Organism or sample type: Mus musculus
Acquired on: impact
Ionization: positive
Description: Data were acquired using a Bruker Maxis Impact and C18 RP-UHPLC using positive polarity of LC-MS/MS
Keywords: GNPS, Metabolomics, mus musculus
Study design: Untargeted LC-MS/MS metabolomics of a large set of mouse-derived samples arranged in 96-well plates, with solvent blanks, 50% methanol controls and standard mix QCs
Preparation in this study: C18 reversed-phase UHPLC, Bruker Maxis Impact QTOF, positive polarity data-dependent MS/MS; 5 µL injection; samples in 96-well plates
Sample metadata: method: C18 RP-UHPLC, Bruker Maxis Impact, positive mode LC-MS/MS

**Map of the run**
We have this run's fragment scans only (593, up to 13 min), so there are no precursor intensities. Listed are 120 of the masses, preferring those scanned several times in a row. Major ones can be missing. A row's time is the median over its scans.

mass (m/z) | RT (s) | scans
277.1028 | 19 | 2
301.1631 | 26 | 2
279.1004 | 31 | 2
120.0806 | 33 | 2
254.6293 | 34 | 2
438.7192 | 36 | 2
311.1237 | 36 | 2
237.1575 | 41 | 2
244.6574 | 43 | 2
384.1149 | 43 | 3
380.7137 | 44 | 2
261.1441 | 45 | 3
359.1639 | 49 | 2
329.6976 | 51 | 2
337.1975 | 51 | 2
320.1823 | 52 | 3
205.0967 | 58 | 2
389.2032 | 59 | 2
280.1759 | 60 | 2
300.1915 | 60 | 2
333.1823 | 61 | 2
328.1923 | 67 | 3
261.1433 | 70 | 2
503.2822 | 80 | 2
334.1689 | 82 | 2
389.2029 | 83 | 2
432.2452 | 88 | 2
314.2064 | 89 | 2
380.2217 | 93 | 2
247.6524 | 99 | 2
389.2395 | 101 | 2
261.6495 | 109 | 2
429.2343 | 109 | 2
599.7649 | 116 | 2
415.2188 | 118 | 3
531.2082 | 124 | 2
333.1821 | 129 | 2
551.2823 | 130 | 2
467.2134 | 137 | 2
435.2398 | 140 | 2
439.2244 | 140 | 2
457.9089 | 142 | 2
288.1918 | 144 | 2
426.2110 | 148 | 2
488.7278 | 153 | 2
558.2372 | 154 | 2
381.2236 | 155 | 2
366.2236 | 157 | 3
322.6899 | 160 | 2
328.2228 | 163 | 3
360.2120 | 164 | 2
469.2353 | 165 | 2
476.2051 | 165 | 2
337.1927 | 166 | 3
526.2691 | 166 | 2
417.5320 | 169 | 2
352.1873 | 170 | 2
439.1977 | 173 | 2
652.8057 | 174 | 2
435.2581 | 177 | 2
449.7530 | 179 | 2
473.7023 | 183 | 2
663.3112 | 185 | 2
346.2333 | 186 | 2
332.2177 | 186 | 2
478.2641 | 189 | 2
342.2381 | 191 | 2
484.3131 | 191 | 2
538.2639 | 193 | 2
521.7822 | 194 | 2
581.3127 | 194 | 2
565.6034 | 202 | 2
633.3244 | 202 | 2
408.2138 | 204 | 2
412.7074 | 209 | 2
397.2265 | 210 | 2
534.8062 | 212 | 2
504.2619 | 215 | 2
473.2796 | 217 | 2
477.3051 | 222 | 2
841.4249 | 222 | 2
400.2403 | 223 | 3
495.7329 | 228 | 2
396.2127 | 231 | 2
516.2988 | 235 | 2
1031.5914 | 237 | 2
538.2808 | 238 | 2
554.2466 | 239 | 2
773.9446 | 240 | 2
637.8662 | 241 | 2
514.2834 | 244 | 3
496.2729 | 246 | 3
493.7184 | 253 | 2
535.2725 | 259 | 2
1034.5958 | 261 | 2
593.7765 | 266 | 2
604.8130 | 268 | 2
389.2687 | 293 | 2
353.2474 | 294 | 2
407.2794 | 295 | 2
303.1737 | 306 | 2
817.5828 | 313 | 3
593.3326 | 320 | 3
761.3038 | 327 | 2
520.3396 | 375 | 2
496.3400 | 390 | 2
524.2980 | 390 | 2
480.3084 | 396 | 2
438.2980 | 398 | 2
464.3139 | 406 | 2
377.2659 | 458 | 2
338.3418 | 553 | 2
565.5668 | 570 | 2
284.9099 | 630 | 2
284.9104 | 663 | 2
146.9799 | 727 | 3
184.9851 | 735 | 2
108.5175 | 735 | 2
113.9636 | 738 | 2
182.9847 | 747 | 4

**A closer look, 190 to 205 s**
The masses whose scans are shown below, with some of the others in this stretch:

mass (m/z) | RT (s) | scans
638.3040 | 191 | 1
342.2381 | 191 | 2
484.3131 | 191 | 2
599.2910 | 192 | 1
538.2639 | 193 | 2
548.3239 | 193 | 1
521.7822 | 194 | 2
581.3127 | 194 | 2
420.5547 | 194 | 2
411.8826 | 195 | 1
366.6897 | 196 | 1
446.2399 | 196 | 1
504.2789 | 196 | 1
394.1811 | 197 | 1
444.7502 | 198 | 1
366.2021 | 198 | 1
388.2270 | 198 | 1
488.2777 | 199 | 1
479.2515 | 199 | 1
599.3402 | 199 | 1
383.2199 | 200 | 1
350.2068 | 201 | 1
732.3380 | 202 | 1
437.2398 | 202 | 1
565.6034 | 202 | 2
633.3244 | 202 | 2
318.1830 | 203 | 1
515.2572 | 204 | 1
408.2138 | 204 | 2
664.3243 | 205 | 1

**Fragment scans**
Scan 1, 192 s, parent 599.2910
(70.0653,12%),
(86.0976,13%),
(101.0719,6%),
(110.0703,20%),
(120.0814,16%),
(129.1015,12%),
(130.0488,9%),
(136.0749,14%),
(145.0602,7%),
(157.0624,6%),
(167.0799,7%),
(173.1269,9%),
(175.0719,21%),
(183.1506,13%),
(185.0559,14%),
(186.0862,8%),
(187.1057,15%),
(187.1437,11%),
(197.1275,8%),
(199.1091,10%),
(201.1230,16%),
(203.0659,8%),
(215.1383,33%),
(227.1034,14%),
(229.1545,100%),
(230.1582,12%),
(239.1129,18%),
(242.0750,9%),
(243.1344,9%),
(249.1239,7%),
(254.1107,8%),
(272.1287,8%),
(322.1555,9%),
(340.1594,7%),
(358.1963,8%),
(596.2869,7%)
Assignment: Small ions: 145.0602 C5H9N2O3+, 70.0653 C4H8N+. No confident formula. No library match.

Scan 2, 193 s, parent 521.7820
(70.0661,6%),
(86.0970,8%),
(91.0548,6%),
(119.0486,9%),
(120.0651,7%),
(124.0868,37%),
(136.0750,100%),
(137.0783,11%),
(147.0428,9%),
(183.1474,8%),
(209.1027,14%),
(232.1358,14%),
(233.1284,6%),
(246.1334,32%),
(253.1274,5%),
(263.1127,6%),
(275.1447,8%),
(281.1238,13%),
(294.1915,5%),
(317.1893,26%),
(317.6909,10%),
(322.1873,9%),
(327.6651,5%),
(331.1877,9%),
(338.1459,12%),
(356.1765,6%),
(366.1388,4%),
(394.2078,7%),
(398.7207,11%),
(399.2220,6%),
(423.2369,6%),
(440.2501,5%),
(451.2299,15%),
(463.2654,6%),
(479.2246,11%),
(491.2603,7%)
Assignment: Small ions: 136.0750 C8H10NO+, 124.0868 C6H10N3+. Often a marker: 136.0750 (tyrosine immonium); isomers are possible. No confident formula. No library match.

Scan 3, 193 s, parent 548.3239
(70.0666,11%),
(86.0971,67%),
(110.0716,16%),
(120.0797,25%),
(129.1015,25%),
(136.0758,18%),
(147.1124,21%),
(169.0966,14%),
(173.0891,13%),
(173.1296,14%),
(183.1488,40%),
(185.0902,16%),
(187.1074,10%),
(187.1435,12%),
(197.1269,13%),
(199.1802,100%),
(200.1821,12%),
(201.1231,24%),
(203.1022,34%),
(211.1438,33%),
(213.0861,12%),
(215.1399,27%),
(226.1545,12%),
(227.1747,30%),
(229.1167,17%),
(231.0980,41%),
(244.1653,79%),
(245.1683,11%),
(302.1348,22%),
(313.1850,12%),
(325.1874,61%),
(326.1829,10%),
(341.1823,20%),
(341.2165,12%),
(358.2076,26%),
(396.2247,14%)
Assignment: Ion formula probably C27H50NO8S+. This spectrum alone may not be enough to confirm it. Much of the strong signal is not assigned to this ion.

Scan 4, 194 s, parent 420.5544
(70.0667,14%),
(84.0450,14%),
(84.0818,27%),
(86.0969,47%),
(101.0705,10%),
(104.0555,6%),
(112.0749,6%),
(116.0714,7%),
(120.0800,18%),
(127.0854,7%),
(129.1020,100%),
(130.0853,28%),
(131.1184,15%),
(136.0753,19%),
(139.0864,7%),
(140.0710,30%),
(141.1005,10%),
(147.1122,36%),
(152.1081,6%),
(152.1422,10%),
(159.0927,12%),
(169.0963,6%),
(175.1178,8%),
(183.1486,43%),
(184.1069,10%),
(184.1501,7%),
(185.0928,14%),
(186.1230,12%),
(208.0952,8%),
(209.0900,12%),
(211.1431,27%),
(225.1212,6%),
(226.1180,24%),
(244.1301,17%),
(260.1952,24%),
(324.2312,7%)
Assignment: Small ions: 147.1122 C6H15N2O2+, 139.0864 C7H11N2O+, 136.0753 C8H10NO+, 101.0705 C4H9N2O+, 86.0969 C5H12N+. Often a marker: 136.0753 (tyrosine immonium), 86.0969 (leucine or isoleucine immonium); isomers are possible. No confident formula. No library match.

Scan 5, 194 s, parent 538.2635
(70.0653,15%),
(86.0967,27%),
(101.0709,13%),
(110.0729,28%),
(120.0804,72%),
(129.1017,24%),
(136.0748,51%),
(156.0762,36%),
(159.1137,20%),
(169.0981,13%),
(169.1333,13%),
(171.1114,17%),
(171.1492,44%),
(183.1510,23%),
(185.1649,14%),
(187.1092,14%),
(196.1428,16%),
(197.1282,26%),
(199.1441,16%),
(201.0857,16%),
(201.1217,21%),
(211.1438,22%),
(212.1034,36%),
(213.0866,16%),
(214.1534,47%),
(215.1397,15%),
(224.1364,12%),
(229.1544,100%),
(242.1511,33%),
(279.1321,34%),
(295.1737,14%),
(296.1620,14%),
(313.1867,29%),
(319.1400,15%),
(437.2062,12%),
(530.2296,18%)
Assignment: Small ions: 171.1492 C9H19N2O+, 169.1333 C9H17N2O+, 156.0762 C6H10N3O2+, 101.0709 C4H9N2O+, 86.0967 C5H12N+, 70.0653 C4H8N+. Often a marker: 86.0967 (leucine or isoleucine immonium); isomers are possible. No confident formula. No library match.

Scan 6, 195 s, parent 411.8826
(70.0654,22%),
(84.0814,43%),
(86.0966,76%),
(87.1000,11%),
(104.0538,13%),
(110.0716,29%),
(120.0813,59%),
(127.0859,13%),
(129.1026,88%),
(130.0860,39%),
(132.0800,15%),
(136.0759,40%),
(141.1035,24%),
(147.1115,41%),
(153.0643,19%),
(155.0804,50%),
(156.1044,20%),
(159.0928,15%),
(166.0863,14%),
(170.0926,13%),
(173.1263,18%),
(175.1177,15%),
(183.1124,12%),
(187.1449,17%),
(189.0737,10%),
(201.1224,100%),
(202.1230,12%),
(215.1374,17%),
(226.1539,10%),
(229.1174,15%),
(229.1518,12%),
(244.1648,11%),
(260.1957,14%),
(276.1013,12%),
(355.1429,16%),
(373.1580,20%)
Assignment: Small ions: 166.0863 C9H12NO2+, 136.0759 C8H10NO+, 132.0800 C9H10N+, 130.0860 C6H12NO2+, 127.0859 C6H11N2O+, 86.0966 C5H12N+, 70.0654 C4H8N+. Often a marker: 136.0759 (tyrosine immonium), 86.0966 (leucine or isoleucine immonium), 70.0654 (proline immonium); isomers are possible. No confident formula. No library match.

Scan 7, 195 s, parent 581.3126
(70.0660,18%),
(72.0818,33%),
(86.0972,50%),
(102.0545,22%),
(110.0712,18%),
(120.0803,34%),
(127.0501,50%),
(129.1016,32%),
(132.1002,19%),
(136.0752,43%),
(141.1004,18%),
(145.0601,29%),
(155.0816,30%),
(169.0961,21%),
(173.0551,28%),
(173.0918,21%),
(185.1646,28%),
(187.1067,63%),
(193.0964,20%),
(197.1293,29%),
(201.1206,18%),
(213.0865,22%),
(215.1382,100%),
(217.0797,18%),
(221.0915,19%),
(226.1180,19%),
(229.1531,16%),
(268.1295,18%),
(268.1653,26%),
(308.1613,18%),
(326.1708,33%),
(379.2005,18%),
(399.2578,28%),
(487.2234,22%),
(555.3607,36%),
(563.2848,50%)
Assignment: Small ions: 173.0918 C7H13N2O3+, 173.0551 C6H9N2O4+, 155.0816 C7H11N2O2+, 145.0601 C5H9N2O3+, 136.0752 C8H10NO+, 127.0501 C5H7N2O2+, 110.0712 C5H8N3+, 102.0545 C4H8NO2+. Often a marker: 136.0752 (tyrosine immonium), 110.0712 (histidine immonium); isomers are possible. No confident formula. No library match.

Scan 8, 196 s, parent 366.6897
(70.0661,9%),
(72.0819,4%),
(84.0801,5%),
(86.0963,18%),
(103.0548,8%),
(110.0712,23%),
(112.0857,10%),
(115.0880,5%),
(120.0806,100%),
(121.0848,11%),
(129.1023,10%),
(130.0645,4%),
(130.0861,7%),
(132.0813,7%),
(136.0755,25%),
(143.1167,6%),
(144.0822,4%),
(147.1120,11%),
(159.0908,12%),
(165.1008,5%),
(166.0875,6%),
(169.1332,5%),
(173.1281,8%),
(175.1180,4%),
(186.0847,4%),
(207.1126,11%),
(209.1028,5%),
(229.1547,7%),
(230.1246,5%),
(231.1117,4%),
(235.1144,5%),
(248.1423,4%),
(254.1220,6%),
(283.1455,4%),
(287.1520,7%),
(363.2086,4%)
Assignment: Small ions: 159.0908 C10H11N2+, 147.1120 C6H15N2O2+, 136.0755 C8H10NO+, 130.0861 C6H12NO2+, 110.0712 C5H8N3+, 86.0963 C5H12N+, 84.0801 C5H10N+. Often a marker: 136.0755 (tyrosine immonium), 110.0712 (histidine immonium), 86.0963 (leucine or isoleucine immonium); isomers are possible. No confident formula. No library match.

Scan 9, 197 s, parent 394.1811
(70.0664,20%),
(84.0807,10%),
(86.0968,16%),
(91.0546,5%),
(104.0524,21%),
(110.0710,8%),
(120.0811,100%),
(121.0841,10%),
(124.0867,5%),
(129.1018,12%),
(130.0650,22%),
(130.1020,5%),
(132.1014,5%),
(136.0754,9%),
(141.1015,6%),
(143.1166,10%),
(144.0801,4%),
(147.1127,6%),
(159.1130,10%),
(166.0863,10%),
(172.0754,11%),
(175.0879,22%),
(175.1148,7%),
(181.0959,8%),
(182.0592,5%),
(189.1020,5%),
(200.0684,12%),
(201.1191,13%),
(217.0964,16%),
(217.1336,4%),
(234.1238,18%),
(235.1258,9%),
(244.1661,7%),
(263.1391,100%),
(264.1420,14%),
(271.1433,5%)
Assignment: C19H28N3O4S+; most likely C19H27N3O4S as [M+H]+. No structure assigned. (p = 0.78).
Chance of each structure for C19H27N3O4S [M+H]+:
0.47 Met-Pro-Phe, CSCCC(N)C(=O)N1CCCC1C(=O)NC(Cc1ccccc1)C(=O)O
0.04 Met-Phe-Pro, CSCCC(N)C(=O)NC(Cc1ccccc1)C(=O)N1CCCC1C(=O)O
0.49 something else
Annotated peaks:
84.0807 C5H10N+
86.0968 C5H12N+
91.0546 C7H7+
104.0524 C4H10NS+
110.0710 C5H8N3+
124.0867 C6H10N3+
130.0650 C9H8N+
132.1014 C6H14NO2+
136.0754 C8H10NO+
141.1015 C7H13N2O+
143.1166 C7H15N2O+
147.1127 C6H15N2O2+
159.1130 C7H15N2O2+
166.0863 C9H12NO2+
172.0754 C11H10NO+
175.1148 C9H19OS+
181.0959 C9H13N2O2+
189.1020 C11H13N2O+
217.0964 C12H13N2O2+
234.1238 C12H16N3O2+
263.1391 C14H19N2O3+
271.1433 C16H19N2O2+

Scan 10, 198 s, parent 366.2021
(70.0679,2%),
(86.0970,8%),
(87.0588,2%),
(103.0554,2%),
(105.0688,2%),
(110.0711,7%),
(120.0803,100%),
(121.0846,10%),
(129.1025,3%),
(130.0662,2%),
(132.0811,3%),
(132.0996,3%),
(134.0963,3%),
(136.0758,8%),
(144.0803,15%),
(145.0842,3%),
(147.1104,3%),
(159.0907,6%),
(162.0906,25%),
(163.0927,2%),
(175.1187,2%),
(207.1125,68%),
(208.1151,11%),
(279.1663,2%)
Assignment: C18H28N3O5+; most likely C18H27N3O5 as [M+H]+. No structure assigned. (p = 0.98). Likely class: Polypeptides.
Chance of each structure for C18H27N3O5 [M+H]+:
0.23 Ser-Phe-Leu, CC(C)CC(NC(=O)C(Cc1ccccc1)NC(=O)C(N)CO)C(=O)O
0.15 Ser-Phe-Ile, CCC(C)C(NC(=O)C(Cc1ccccc1)NC(=O)C(N)CO)C(=O)O
0.62 something else
Annotated peaks:
86.0970 C5H12N+
110.0711 C5H8N3+
136.0758 C8H10NO+
144.0803 C10H10N+
159.0907 C10H11N2+
162.0906 C10H12NO+
207.1125 C11H15N2O2+

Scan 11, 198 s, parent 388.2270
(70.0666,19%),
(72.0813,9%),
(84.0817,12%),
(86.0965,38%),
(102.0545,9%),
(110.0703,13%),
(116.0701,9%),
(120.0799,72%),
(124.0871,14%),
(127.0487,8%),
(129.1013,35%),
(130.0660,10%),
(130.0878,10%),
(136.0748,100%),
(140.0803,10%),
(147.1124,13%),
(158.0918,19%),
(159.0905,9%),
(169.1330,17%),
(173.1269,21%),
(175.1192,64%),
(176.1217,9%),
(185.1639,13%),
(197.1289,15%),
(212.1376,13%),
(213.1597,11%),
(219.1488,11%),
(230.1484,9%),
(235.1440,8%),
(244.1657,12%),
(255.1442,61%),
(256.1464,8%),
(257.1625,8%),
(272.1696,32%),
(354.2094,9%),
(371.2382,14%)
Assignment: Small ions: 169.1330 C9H17N2O+, 158.0918 C6H12N3O2+, 147.1124 C6H15N2O2+, 116.0701 C5H10NO2+, 102.0545 C4H8NO2+, 86.0965 C5H12N+. Often a marker: 86.0965 (leucine or isoleucine immonium); isomers are possible. No confident formula. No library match.

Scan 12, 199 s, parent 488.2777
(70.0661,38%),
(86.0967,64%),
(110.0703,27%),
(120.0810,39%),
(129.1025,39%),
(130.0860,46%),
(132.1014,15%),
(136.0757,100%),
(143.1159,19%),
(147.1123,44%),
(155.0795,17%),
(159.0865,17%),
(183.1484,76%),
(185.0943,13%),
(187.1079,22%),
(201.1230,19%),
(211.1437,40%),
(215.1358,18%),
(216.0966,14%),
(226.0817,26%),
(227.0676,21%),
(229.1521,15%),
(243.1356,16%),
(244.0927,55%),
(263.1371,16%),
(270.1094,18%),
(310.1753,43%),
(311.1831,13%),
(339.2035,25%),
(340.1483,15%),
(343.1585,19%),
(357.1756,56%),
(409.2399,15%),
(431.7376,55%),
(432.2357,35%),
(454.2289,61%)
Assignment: Small ions: 147.1123 C6H15N2O2+, 136.0757 C8H10NO+, 132.1014 C6H14NO2+, 130.0860 C6H12NO2+, 86.0967 C5H12N+. Often a marker: 136.0757 (tyrosine immonium), 86.0967 (leucine or isoleucine immonium); isomers are possible. No confident formula. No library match.

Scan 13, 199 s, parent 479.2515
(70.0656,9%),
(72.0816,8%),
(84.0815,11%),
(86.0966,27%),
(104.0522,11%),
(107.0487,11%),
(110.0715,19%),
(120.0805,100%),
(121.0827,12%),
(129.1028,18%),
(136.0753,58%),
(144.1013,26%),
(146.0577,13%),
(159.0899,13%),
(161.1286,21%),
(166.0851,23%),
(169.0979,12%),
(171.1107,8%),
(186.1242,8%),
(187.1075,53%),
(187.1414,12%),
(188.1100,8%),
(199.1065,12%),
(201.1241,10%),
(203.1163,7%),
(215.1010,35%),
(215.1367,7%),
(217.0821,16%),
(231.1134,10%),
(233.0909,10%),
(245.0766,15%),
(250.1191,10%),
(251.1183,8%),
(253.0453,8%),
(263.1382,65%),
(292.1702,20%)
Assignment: Small ions: 161.1286 C7H17N2O2+, 144.1013 C7H14NO2+, 136.0753 C8H10NO+, 110.0715 C5H8N3+, 107.0487 C7H7O+, 86.0966 C5H12N+. Often a marker: 136.0753 (tyrosine immonium), 110.0715 (histidine immonium), 86.0966 (leucine or isoleucine immonium); isomers are possible. No confident formula. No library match.

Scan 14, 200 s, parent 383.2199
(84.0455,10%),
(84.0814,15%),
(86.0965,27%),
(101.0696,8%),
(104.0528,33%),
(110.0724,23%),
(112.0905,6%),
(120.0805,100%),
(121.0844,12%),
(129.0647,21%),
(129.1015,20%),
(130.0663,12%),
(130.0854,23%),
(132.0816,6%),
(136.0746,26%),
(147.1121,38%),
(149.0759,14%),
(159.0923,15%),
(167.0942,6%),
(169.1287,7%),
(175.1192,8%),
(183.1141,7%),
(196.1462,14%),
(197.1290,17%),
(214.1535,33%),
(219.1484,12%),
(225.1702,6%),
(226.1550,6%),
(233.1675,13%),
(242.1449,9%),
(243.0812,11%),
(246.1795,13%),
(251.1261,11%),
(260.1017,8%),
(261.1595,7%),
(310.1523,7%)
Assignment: Small ions: 147.1121 C6H15N2O2+, 86.0965 C5H12N+. Often a marker: 86.0965 (leucine or isoleucine immonium); isomers are possible. No confident formula. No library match.

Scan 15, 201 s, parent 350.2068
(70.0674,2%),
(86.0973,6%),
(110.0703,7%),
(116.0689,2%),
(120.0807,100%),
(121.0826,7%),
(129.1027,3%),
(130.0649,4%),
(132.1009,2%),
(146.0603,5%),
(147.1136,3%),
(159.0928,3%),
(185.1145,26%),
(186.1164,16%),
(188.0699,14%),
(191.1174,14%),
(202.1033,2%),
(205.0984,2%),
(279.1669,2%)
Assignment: [M+H]+ of C18H27N3O4; a weak lead is Ala-Phe-Leu, CC(C)CC(NC(=O)C(Cc1ccccc1)NC(=O)C(C)N)C(=O)O or something close to it. (p = 0.51).
Annotated peaks:
110.0703 C5H8N3+
146.0603 C9H8NO+
188.0699 C11H10NO2+
191.1174 C11H15N2O+

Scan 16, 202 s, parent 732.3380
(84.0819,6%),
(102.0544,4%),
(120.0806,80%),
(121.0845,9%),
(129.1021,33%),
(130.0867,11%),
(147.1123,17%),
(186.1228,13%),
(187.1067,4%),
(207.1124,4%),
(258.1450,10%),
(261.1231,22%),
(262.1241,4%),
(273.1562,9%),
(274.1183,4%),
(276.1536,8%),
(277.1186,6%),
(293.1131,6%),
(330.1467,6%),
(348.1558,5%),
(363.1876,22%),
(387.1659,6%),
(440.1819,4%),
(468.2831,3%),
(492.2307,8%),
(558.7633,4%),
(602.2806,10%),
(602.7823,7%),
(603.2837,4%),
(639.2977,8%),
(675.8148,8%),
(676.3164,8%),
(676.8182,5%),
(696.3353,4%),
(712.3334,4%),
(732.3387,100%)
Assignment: Small ions: 147.1123 C6H15N2O2+. No confident formula. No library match.

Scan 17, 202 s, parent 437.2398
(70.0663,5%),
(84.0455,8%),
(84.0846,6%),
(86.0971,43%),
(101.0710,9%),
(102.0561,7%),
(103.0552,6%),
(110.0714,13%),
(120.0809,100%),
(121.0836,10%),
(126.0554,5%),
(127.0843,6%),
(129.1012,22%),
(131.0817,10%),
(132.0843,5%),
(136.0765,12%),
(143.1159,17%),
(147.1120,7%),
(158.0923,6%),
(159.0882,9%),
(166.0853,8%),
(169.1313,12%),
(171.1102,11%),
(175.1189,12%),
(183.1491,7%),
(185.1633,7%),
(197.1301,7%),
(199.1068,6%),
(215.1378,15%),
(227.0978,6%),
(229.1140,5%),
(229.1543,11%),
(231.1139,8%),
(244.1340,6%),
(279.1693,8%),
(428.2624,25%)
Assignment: C21H33N4O6+; most likely C21H32N4O6 as [M+H]+. No structure assigned. (p = 0.90). Likely class: Polypeptides. A better scan would help confirm this.
Annotated peaks:
86.0971 C5H12N+
101.0710 C4H9N2O+
110.0714 C5H8N3+
126.0554 C6H8NO2+
131.0817 C5H11N2O2+
147.1120 C6H15N2O2+
158.0923 C6H12N3O2+
159.0882 C5H11N4O2+
166.0853 C9H12NO2+
175.1189 C6H15N4O2+
183.1491 C10H19N2O+
199.1068 C9H15N2O3+
215.1378 C10H19N2O3+
227.0978 C5H15N4O6+
229.1140 C5H17N4O6+
229.1543 C11H21N2O3+
279.1693 C15H23N2O3+

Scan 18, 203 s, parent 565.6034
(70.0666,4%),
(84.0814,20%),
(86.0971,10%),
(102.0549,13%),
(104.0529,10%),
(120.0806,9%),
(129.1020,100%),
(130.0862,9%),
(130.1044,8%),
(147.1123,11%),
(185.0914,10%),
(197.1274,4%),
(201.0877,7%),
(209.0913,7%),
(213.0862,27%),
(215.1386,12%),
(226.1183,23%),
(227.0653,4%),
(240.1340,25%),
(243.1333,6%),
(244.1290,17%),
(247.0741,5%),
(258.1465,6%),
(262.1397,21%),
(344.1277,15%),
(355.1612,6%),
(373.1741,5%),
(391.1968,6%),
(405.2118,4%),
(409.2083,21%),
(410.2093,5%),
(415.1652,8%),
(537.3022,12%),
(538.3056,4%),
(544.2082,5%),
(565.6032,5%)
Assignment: Small ions: 147.1123 C6H15N2O2+, 130.0862 C6H12NO2+, 102.0549 C4H8NO2+. No confident formula. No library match.

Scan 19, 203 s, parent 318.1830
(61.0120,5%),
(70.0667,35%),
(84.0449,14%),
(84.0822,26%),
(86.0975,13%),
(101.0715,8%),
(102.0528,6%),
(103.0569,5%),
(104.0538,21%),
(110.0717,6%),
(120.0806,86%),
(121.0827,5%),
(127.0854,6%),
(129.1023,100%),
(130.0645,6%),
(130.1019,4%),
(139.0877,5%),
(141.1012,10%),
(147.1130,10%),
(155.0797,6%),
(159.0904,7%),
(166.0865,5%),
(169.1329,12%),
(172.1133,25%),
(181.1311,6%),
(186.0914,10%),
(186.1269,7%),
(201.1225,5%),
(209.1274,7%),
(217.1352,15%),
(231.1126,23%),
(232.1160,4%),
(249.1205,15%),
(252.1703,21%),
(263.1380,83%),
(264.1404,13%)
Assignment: Small ions: 169.1329 C9H17N2O+, 166.0865 C9H12NO2+, 147.1130 C6H15N2O2+, 130.0645 C9H8N+. No confident formula. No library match.

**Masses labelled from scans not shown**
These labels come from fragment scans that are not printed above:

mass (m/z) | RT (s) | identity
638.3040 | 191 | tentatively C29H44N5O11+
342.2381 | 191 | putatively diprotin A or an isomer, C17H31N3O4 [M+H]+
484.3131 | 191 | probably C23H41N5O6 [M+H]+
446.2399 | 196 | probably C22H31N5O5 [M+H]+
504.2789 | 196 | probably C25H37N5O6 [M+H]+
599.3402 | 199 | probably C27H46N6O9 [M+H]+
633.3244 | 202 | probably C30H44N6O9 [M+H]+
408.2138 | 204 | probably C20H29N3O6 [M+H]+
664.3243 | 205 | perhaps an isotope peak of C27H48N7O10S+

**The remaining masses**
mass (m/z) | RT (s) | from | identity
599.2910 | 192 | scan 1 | no label
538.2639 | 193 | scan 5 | no label
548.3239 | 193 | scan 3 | tentatively C27H50NO8S+ (the spectrum may be mixed)
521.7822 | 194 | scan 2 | no label
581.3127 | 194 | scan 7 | no label
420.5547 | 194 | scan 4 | no label
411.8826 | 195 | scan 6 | no label
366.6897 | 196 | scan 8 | no label
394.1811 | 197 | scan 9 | probably C19H27N3O4S [M+H]+
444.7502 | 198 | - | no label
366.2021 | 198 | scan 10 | probably C18H27N3O5 [M+H]+
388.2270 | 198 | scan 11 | no label
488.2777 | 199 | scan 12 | no label
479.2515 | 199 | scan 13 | no label
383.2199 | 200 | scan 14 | no label
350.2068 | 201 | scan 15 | tentatively Ala-Phe-Leu or an isomer, C18H27N3O4 [M+H]+
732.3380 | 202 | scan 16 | no label
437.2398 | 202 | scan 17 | probably C21H32N4O6 [M+H]+
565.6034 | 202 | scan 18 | no label
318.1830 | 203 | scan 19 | no label
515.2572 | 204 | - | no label